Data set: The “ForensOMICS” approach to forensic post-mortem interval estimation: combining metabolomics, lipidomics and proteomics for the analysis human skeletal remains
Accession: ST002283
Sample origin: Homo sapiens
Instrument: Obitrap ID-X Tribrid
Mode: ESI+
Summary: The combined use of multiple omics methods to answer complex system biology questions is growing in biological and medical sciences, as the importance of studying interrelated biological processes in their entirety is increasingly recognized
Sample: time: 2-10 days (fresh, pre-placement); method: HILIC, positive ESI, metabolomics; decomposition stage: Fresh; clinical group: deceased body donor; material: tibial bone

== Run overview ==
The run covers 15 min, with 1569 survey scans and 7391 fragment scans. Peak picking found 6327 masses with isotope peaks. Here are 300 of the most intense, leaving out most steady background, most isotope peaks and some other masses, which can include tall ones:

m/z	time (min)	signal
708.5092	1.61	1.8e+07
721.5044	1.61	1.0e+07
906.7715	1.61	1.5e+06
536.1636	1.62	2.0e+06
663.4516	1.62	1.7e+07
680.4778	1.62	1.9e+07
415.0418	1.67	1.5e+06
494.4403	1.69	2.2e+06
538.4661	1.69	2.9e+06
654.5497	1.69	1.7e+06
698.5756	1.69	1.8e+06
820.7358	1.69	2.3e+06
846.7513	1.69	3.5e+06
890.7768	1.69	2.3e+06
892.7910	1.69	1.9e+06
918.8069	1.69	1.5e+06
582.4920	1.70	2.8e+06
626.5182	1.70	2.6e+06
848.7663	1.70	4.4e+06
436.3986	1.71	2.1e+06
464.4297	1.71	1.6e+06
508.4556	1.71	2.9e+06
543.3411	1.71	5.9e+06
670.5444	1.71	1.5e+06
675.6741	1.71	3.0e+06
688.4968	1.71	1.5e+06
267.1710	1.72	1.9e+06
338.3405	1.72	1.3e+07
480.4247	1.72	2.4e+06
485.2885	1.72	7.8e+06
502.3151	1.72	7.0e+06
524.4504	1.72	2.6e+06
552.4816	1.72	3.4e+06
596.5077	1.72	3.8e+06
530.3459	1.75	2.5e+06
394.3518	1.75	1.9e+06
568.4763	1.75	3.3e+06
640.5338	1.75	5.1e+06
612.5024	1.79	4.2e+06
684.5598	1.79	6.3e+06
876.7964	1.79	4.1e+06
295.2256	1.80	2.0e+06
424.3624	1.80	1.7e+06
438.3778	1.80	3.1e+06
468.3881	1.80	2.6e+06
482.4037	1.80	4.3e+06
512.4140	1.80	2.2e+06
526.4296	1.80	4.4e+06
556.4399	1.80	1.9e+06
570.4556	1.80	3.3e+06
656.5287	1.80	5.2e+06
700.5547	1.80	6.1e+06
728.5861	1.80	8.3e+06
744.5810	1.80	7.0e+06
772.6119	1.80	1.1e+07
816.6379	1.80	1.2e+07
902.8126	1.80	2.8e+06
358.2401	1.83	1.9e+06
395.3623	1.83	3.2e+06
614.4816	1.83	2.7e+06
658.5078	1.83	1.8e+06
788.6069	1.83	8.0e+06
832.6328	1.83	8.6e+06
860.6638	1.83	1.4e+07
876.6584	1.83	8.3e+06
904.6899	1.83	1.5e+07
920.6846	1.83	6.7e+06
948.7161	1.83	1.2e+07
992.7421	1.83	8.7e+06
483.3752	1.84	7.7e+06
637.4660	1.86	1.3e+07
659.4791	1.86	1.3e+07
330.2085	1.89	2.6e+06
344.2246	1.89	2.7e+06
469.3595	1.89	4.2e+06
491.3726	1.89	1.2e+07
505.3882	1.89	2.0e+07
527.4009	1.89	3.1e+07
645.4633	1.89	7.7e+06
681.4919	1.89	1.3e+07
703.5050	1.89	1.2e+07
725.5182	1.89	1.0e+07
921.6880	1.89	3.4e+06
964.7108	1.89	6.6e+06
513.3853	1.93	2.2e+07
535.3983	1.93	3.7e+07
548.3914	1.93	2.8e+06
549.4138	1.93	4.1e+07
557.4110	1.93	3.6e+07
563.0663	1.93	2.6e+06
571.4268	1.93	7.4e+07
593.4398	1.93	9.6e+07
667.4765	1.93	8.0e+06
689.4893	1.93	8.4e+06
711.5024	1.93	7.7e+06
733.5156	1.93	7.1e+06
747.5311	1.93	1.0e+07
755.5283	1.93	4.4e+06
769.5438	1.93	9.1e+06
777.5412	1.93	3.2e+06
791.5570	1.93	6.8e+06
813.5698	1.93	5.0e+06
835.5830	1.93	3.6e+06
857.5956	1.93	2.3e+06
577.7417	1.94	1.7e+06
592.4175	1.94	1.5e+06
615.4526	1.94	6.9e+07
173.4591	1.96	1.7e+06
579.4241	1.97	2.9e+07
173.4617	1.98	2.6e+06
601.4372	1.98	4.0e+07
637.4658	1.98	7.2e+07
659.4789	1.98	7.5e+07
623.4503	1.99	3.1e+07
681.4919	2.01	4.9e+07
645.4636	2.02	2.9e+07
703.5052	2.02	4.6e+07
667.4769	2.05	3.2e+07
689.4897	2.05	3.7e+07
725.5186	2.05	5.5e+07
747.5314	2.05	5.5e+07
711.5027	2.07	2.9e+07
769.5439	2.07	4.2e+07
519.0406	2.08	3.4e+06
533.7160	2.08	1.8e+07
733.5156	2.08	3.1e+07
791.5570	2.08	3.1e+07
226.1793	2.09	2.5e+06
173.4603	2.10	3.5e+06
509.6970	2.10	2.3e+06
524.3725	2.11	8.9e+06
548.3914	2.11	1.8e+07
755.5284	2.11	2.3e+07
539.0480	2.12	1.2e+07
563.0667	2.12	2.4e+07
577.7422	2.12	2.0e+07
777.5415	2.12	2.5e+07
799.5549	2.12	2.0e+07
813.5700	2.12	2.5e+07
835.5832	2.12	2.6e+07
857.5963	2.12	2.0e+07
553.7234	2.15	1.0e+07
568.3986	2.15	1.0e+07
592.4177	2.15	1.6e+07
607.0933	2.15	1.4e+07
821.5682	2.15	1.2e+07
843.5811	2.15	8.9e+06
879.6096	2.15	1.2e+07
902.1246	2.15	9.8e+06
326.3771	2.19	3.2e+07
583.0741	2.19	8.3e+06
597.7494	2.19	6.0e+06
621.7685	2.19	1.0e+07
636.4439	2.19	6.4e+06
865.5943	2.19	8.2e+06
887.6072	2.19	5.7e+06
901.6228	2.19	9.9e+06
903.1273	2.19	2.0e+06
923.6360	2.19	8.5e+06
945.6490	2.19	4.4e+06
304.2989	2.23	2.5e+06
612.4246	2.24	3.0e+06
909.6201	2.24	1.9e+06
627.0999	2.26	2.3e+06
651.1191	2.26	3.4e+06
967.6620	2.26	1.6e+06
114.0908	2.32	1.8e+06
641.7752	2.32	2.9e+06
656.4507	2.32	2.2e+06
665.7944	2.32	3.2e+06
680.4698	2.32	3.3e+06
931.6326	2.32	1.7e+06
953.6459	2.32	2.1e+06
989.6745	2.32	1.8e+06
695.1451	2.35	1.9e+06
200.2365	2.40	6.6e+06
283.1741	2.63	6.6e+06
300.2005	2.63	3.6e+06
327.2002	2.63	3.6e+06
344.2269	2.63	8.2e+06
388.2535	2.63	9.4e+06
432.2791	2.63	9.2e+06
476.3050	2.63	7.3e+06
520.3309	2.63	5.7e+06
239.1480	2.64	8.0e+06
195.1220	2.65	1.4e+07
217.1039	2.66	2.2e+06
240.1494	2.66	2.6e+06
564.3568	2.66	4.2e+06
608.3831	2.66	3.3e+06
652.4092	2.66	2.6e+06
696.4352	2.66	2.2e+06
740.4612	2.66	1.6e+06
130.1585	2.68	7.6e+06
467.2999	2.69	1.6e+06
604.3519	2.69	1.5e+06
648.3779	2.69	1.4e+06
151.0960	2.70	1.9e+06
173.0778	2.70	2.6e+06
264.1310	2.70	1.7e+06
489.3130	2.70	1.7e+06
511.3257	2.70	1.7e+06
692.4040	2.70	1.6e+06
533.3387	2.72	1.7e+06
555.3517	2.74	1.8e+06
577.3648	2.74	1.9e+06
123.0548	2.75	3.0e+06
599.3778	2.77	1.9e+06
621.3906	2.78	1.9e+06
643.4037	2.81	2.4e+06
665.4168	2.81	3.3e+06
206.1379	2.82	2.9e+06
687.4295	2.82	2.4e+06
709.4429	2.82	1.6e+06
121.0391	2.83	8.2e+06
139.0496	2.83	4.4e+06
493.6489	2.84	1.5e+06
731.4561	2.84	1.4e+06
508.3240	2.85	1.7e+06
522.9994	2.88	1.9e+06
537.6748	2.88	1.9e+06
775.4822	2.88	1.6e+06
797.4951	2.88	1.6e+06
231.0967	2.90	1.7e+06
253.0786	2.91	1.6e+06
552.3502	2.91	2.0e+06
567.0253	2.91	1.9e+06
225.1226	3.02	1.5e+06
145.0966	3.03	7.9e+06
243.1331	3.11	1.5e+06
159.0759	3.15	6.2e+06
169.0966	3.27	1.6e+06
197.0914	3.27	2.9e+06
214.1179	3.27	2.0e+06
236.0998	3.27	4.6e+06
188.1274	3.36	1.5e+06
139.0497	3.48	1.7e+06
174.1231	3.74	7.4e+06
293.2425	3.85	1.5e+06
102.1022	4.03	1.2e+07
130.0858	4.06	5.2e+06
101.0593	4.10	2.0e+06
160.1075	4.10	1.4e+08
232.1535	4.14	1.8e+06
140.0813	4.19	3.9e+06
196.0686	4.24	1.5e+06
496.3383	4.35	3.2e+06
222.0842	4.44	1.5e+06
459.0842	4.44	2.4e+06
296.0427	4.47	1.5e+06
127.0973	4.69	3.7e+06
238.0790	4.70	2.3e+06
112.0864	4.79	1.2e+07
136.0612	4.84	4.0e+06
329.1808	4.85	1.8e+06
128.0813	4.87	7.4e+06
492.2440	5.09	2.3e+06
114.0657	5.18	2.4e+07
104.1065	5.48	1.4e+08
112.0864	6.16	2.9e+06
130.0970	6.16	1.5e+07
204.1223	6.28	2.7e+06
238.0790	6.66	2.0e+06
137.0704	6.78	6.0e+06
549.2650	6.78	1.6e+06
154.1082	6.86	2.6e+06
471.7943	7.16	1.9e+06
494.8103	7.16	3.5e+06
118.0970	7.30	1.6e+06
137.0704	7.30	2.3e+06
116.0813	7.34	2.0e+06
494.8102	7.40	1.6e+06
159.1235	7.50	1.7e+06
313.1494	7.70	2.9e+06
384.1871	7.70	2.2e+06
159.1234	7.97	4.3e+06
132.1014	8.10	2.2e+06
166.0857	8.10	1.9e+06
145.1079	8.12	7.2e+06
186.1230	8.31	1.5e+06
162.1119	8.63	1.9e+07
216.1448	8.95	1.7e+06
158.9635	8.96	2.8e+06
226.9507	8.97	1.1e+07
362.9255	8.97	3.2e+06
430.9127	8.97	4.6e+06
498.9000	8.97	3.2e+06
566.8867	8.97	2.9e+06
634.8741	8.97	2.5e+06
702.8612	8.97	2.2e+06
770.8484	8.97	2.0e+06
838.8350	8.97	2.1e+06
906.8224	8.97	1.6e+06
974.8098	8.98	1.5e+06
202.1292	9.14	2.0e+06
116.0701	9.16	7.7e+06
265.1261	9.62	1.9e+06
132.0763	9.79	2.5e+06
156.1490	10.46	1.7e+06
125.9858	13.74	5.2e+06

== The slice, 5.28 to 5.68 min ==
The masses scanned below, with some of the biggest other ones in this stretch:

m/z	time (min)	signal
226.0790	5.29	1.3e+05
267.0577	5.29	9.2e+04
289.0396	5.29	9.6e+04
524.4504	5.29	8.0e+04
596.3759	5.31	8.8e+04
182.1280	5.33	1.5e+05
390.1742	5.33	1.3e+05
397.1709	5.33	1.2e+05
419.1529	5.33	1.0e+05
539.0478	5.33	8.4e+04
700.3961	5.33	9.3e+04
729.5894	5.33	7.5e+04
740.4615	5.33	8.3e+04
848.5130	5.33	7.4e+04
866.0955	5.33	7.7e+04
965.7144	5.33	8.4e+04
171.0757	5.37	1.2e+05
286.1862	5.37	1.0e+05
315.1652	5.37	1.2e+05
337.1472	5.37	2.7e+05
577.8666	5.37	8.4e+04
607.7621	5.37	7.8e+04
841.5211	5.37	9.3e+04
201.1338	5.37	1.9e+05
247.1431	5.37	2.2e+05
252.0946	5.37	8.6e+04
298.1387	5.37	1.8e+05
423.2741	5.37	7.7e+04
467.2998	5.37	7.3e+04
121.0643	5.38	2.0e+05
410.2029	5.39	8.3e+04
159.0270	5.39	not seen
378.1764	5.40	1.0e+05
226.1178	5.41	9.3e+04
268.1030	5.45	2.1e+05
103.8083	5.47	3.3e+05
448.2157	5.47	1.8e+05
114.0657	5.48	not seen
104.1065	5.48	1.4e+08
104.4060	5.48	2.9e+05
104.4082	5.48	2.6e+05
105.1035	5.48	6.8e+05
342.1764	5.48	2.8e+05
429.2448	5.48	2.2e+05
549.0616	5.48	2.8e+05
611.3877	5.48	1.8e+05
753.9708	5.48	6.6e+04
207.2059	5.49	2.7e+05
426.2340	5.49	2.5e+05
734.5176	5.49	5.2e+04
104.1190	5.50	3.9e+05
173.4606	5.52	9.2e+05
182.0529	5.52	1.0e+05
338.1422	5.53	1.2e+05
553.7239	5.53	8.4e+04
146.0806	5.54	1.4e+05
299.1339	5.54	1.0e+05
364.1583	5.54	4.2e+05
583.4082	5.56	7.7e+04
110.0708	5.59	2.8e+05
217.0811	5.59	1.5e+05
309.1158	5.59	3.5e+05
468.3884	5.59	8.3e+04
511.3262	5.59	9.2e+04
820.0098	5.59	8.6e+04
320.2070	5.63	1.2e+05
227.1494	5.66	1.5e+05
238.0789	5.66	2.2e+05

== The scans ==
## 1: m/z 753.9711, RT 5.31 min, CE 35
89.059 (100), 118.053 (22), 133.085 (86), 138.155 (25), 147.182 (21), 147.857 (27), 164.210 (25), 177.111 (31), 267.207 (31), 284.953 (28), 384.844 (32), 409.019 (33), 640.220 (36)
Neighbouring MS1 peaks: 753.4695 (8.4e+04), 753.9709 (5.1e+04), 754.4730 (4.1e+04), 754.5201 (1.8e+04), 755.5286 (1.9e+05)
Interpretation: No confident formula. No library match. The spectrum may be mixed.

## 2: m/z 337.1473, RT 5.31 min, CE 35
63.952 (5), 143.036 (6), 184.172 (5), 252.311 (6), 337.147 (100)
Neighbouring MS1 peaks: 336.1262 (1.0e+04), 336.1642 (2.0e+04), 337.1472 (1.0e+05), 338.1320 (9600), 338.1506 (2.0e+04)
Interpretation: Ion formula C13H22N4NaO5+; adduct and structure open. This ion alone may not settle the call.

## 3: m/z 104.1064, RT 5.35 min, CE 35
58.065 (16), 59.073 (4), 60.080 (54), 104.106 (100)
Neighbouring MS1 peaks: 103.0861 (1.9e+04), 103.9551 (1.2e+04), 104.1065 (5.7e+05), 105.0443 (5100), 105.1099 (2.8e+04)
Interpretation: [M]+ of C5H14NO; a weak lead is Choline, C[N+](C)(C)CCO or something close to it. Class: Organonitrogen compounds.
Fragment ions: m/z 104.106 C5H14NO+ precursor; m/z 60.080 C3H10N+; m/z 58.065 C3H8N+
Ranked candidates for C5H14NO [M]+: 47% Choline, C[N+](C)(C)CCO; 53% other

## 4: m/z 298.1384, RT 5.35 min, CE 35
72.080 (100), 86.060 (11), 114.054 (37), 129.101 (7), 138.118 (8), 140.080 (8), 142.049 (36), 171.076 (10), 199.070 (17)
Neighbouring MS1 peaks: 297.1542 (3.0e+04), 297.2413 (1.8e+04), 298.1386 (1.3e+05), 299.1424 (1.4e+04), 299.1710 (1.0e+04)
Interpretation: Ion formula C13H20N3O5+; adduct and structure open.
Fragment ions: m/z 199.070 C8H11N2O4+; m/z 171.076 C7H11N2O3+; m/z 142.049 C6H8NO3+; m/z 140.080 C6H10N3O+; m/z 129.101 C6H13N2O+; m/z 114.054 C5H8NO2+; m/z 86.060 C4H8NO+; m/z 72.080 C4H10N+

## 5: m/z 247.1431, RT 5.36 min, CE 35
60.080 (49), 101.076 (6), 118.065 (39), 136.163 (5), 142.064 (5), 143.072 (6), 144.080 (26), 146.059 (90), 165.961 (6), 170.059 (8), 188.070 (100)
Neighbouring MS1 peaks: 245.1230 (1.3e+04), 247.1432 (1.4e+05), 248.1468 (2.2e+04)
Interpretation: Level 2: Hypaphorine | C14H18N2O2 | [M+H]+ | C[N+](C)(C)C(Cc1c[nH]c2ccccc12)C(=O)[O-].
Fragment ions: m/z 188.070 C11H10NO2+; m/z 170.059 C11H8NO+; m/z 146.059 C9H8NO+; m/z 144.080 C10H10N+; m/z 142.064 C10H8N+; m/z 118.065 C8H8N+; m/z 60.080 C3H10N+ protonated trimethylamine

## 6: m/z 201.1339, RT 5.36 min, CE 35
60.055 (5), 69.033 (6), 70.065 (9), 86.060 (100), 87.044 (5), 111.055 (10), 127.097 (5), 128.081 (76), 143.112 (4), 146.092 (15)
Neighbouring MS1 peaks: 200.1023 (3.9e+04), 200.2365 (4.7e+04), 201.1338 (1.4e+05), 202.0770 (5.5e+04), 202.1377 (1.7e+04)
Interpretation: Ion formula C8H17N4O2+; adduct and structure open.
Fragment ions: m/z 146.092 C5H12N3O2+; m/z 128.081 C5H10N3O+; m/z 127.097 C5H11N4+; m/z 111.055 C5H7N2O+; m/z 87.044 C4H7O2+; m/z 86.060 C4H8NO+; m/z 70.065 C4H8N+; m/z 69.033 C4H5O+

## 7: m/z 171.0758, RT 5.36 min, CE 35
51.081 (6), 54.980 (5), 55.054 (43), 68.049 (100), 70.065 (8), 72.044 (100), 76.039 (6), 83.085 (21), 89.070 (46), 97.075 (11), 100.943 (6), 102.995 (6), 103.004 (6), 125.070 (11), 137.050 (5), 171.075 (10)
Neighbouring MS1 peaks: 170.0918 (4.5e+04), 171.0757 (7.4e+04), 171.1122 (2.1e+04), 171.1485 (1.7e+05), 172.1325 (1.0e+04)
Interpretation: Ion formula C7H11N2O3+; adduct and structure open.
Fragment ions: m/z 171.075 C7H11N2O3+ precursor; m/z 125.070 C6H9N2O+; m/z 97.075 C5H9N2+; m/z 89.070 C3H9N2O+; m/z 83.085 C6H11+; m/z 76.039 C2H6NO2+; m/z 72.044 C3H6NO+; m/z 70.065 C4H8N+; m/z 68.049 C4H6N+; m/z 55.054 C4H7+
Ranked candidates for C7H10N2O3 [M+H]+: 10% O=C(O)CNC(=O)C1CC=CN1 (in silico); 90% other

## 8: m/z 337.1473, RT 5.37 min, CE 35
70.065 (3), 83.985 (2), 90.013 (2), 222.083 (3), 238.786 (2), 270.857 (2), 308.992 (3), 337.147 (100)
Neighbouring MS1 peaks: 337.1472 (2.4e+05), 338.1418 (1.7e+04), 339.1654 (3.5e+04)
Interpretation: Ion formula C13H22N4NaO5+; adduct and structure open. This ion alone may not settle the call.

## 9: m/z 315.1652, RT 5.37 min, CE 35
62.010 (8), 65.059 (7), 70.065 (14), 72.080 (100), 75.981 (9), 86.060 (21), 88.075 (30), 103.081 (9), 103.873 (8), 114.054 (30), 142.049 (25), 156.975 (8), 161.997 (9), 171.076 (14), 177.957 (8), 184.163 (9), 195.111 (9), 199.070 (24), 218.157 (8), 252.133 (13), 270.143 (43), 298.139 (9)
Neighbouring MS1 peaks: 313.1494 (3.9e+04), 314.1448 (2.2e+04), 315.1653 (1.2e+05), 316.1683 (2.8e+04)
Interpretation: Ion formula C13H23N4O5+; adduct and structure open.
Fragment ions: m/z 298.139 C13H20N3O5+; m/z 270.143 C12H20N3O4+; m/z 252.133 C12H18N3O3+; m/z 199.070 C8H11N2O4+; m/z 195.111 C10H15N2O2+; m/z 171.076 C7H11N2O3+; m/z 142.049 C6H8NO3+; m/z 114.054 C5H8NO2+; m/z 88.075 C4H10NO+; m/z 86.060 C4H8NO+; m/z 72.080 C4H10N+; m/z 70.065 C4H8N+

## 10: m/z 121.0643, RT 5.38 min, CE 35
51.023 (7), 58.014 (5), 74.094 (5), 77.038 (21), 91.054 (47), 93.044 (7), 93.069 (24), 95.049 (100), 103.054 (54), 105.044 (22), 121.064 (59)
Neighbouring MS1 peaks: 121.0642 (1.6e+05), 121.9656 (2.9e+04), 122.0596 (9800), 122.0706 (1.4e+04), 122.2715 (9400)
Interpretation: Ion formula C8H9O+; adduct and structure open.
Fragment ions: m/z 121.064 C8H9O+ precursor; m/z 103.054 C8H7+; m/z 95.049 C6H7O+; m/z 93.069 C7H9+; m/z 91.054 C7H7+; m/z 77.038 C6H5+; m/z 51.023 C4H3+

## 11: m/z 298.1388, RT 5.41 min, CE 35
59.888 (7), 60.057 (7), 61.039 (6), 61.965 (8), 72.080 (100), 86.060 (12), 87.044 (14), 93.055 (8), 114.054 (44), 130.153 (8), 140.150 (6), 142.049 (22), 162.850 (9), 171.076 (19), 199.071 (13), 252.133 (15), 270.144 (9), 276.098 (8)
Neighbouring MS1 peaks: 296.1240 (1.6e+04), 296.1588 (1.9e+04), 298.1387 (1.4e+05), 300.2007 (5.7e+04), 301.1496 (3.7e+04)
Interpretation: Ion formula C13H20N3O5+; adduct and structure open.
Fragment ions: m/z 252.133 C12H18N3O3+; m/z 199.071 C8H11N2O4+; m/z 171.076 C7H11N2O3+; m/z 142.049 C6H8NO3+; m/z 114.054 C5H8NO2+; m/z 93.055 C3H9O3+; m/z 87.044 C4H7O2+; m/z 86.060 C4H8NO+; m/z 72.080 C4H10N+

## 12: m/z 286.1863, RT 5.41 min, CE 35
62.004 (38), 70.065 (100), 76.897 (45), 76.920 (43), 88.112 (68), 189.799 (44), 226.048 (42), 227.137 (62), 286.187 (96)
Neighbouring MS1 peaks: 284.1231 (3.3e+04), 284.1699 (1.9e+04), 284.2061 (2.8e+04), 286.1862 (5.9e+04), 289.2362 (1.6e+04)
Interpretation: Tentative composition C12H24N5O3+. This scan alone may not settle the call.
Fragment ions: m/z 286.187 C12H24N5O3+ precursor; m/z 227.137 C11H19N2O3+; m/z 88.112 C5H14N+; m/z 70.065 C4H8N+

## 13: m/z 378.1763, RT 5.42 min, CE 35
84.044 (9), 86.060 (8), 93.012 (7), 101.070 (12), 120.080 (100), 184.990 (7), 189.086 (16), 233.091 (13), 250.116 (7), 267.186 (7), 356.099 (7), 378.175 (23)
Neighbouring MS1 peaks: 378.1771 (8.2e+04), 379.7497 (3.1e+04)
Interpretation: No confident formula. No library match.

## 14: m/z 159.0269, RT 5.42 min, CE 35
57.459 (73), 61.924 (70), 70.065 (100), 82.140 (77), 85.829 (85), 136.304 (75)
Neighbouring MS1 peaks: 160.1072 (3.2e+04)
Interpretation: Tentative composition C5H4N4NaO+. This ion alone may not settle the call. Much of the strong signal is not assigned to this ion.

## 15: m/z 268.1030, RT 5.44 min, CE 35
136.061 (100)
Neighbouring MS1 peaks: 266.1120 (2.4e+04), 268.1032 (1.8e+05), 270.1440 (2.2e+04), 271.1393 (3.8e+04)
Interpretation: Ion formula C10H14N5O4+; adduct and structure open.
Fragment ions: m/z 136.061 C5H6N5+
Ranked candidates for C10H13N5O4 [M+H]+: 26% 2-(hydroxymethyl)-5-(2-imino-1H-purin-9-yl)oxolane-3,4-diol, N=c1nc2c(c[nH]1)ncn2C1OC(CO)C(O)C1O; 9% Adenosine, Nc1ncnc2c1ncn2C1OC(CO)C(O)C1O; 5% Nc1nncc2c1ncn2C1OC(CO)C(O)C1O; 3% 2-(6-aminopurin-9-yl)-5-methoxyoxolane-3,4-diol, COC1OC(n2cnc3c(N)ncnc32)C(O)C1O; 57% other

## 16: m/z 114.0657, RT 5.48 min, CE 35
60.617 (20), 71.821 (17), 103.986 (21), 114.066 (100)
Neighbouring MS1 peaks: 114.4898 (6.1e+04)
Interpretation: Tentative composition C4H8N3O+. This scan alone may not settle the call.

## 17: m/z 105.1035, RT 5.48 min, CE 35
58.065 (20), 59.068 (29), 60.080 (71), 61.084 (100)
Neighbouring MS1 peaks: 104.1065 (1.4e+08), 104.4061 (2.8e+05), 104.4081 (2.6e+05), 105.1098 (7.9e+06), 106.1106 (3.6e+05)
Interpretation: No confident formula. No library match. The spectrum may be mixed.

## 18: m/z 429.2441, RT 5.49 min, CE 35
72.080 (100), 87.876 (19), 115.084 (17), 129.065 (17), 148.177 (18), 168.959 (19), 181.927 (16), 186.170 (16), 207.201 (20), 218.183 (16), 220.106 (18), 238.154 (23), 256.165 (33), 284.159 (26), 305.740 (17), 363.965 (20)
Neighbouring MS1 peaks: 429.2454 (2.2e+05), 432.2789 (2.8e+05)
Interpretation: No confident formula. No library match.

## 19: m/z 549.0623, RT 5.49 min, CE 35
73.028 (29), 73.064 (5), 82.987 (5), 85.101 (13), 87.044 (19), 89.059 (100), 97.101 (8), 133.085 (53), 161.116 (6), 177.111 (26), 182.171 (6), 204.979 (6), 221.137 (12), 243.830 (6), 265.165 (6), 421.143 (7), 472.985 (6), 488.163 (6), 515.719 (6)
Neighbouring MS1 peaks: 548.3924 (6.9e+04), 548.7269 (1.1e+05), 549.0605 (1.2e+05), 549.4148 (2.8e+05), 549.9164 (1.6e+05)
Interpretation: Candidate ion formulas, none certain: C14H23N4O15P2+, score 0.21. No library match. The spectrum may be mixed.

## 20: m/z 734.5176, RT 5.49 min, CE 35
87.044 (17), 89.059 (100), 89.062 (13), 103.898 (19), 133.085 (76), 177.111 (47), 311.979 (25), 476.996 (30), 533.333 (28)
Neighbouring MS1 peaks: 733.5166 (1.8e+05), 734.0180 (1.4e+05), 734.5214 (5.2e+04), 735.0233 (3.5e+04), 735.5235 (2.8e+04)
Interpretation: Candidate ion formulas, none certain: C42H72NO9+, score 0.73. The first would be C42H71NO9 as [M+H]+. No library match. The spectrum may be mixed.

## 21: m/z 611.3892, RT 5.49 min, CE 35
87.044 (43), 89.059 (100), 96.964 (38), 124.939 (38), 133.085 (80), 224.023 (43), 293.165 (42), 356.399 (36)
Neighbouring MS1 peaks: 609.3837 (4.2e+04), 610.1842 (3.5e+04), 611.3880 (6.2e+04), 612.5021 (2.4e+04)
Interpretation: Tentative composition C30H60O10P+.
Fragment ions: m/z 224.023 C10H9O4P+•; m/z 133.085 C6H13O3+; m/z 89.059 C4H9O2+; m/z 87.044 C4H7O2+

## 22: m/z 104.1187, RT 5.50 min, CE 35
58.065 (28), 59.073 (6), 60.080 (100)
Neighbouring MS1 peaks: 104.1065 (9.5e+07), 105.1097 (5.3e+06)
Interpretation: C4H14N3+; most likely C4H13N3 as [M+H]+. No structure assigned. The spectrum may be mixed.
Fragment ions: m/z 60.080 C3H10N+; m/z 58.065 C3H8N+
Ranked candidates: 13% Diethylenetriamine, NCCNCCN as [M+H]+; 8% N"-ethyl-N"-methylmethanetriamine, CCN(C)C(N)N as [M+H]+; 5% N"-propan-2-ylmethanetriamine, CC(C)NC(N)N as [M+H]+; 4% trimethyl-(2-methylhydrazinyl)azanium, CNN[N+](C)(C)C as [M]+; 70% other

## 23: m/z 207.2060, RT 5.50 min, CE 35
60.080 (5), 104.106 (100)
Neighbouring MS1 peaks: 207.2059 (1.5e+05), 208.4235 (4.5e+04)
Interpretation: Tentative composition C10H27N2O2+.
Fragment ions: m/z 104.106 C5H14NO+; m/z 60.080 C3H10N+

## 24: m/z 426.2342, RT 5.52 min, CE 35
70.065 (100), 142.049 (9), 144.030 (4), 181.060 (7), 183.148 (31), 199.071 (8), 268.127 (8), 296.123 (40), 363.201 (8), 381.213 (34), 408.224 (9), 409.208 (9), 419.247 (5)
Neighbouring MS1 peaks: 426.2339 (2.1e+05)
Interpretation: Mass differences fit CH3NO to 381.213. No confident formula. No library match.

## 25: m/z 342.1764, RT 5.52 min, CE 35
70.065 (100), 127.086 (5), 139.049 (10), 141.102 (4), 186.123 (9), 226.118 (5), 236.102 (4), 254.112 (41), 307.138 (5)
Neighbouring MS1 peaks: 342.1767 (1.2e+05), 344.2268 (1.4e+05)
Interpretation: No confident formula. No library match.

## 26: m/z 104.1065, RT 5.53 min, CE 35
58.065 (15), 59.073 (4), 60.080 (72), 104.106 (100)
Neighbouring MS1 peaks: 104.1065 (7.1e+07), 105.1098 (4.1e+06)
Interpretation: [M]+ of C5H14NO; a weak lead is Choline, C[N+](C)(C)CCO or something close to it. Class: Organonitrogen compounds.
Fragment ions: m/z 104.106 C5H14NO+ precursor; m/z 60.080 C3H10N+; m/z 58.065 C3H8N+
Ranked candidates for C5H14NO [M]+: 47% Choline, C[N+](C)(C)CCO; 53% other

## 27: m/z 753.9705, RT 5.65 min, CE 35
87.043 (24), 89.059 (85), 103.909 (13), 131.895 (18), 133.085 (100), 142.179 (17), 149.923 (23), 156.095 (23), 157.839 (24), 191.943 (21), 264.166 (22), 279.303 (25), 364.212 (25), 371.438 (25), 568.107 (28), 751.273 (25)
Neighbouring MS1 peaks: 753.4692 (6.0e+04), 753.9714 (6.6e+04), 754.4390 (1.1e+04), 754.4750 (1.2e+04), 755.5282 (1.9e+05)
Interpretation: No confident formula. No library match. The spectrum may be mixed.

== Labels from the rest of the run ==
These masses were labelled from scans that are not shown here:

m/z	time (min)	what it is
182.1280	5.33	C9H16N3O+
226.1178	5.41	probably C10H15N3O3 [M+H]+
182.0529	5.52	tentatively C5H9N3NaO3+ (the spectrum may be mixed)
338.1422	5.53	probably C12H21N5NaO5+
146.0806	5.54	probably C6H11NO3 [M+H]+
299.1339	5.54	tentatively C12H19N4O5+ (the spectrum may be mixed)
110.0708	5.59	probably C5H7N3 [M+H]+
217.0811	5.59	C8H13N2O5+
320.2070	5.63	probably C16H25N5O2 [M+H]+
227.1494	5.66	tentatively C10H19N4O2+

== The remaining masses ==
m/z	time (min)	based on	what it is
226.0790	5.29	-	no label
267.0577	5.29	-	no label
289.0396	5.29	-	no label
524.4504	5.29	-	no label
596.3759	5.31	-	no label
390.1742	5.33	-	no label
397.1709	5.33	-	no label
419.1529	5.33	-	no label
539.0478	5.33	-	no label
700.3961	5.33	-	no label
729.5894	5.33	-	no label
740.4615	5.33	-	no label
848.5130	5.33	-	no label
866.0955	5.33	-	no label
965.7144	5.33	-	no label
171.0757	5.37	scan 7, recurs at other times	C7H11N2O3+ (perhaps background, or a peak's tail)
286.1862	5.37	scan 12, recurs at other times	tentatively C12H24N5O3+ (perhaps background, or a peak's tail)
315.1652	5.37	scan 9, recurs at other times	C13H23N4O5+ (perhaps background, or a peak's tail)
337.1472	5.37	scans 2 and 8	probably C13H22N4NaO5+
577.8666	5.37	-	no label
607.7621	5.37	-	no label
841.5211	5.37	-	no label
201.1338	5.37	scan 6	C8H17N4O2+
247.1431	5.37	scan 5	putatively Hypaphorine, C14H18N2O2 [M+H]+
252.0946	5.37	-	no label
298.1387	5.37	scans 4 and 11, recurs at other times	C13H20N3O5+ (perhaps background, or a peak's tail)
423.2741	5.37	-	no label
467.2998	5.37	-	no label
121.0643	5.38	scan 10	C8H9O+
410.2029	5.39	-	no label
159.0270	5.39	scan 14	tentatively C5H4N4NaO+ (the spectrum may be mixed) (not in the survey scan, so doubtful)
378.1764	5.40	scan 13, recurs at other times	no label (perhaps background, or a peak's tail)
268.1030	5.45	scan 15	C10H14N5O4+
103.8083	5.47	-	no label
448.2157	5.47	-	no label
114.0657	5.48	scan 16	tentatively C4H8N3O+ (not in the survey scan, so doubtful)
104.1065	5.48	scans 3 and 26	tentatively Choline or an isomer, C5H14NO [M]+
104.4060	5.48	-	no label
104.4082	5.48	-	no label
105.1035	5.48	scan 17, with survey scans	probably an isotope peak of 104.1065
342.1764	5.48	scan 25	no label
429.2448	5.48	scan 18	no label
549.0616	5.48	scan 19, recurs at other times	no label (perhaps background, or a peak's tail)
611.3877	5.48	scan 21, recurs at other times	tentatively C30H60O10P+ (perhaps background, or a peak's tail)
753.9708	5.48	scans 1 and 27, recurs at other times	no label (perhaps background, or a peak's tail)
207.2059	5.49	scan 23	tentatively C10H27N2O2+
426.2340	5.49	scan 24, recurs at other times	no label (perhaps background, or a peak's tail)
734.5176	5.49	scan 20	no label
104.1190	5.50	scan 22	probably C4H13N3 [M+H]+ (the spectrum may be mixed)
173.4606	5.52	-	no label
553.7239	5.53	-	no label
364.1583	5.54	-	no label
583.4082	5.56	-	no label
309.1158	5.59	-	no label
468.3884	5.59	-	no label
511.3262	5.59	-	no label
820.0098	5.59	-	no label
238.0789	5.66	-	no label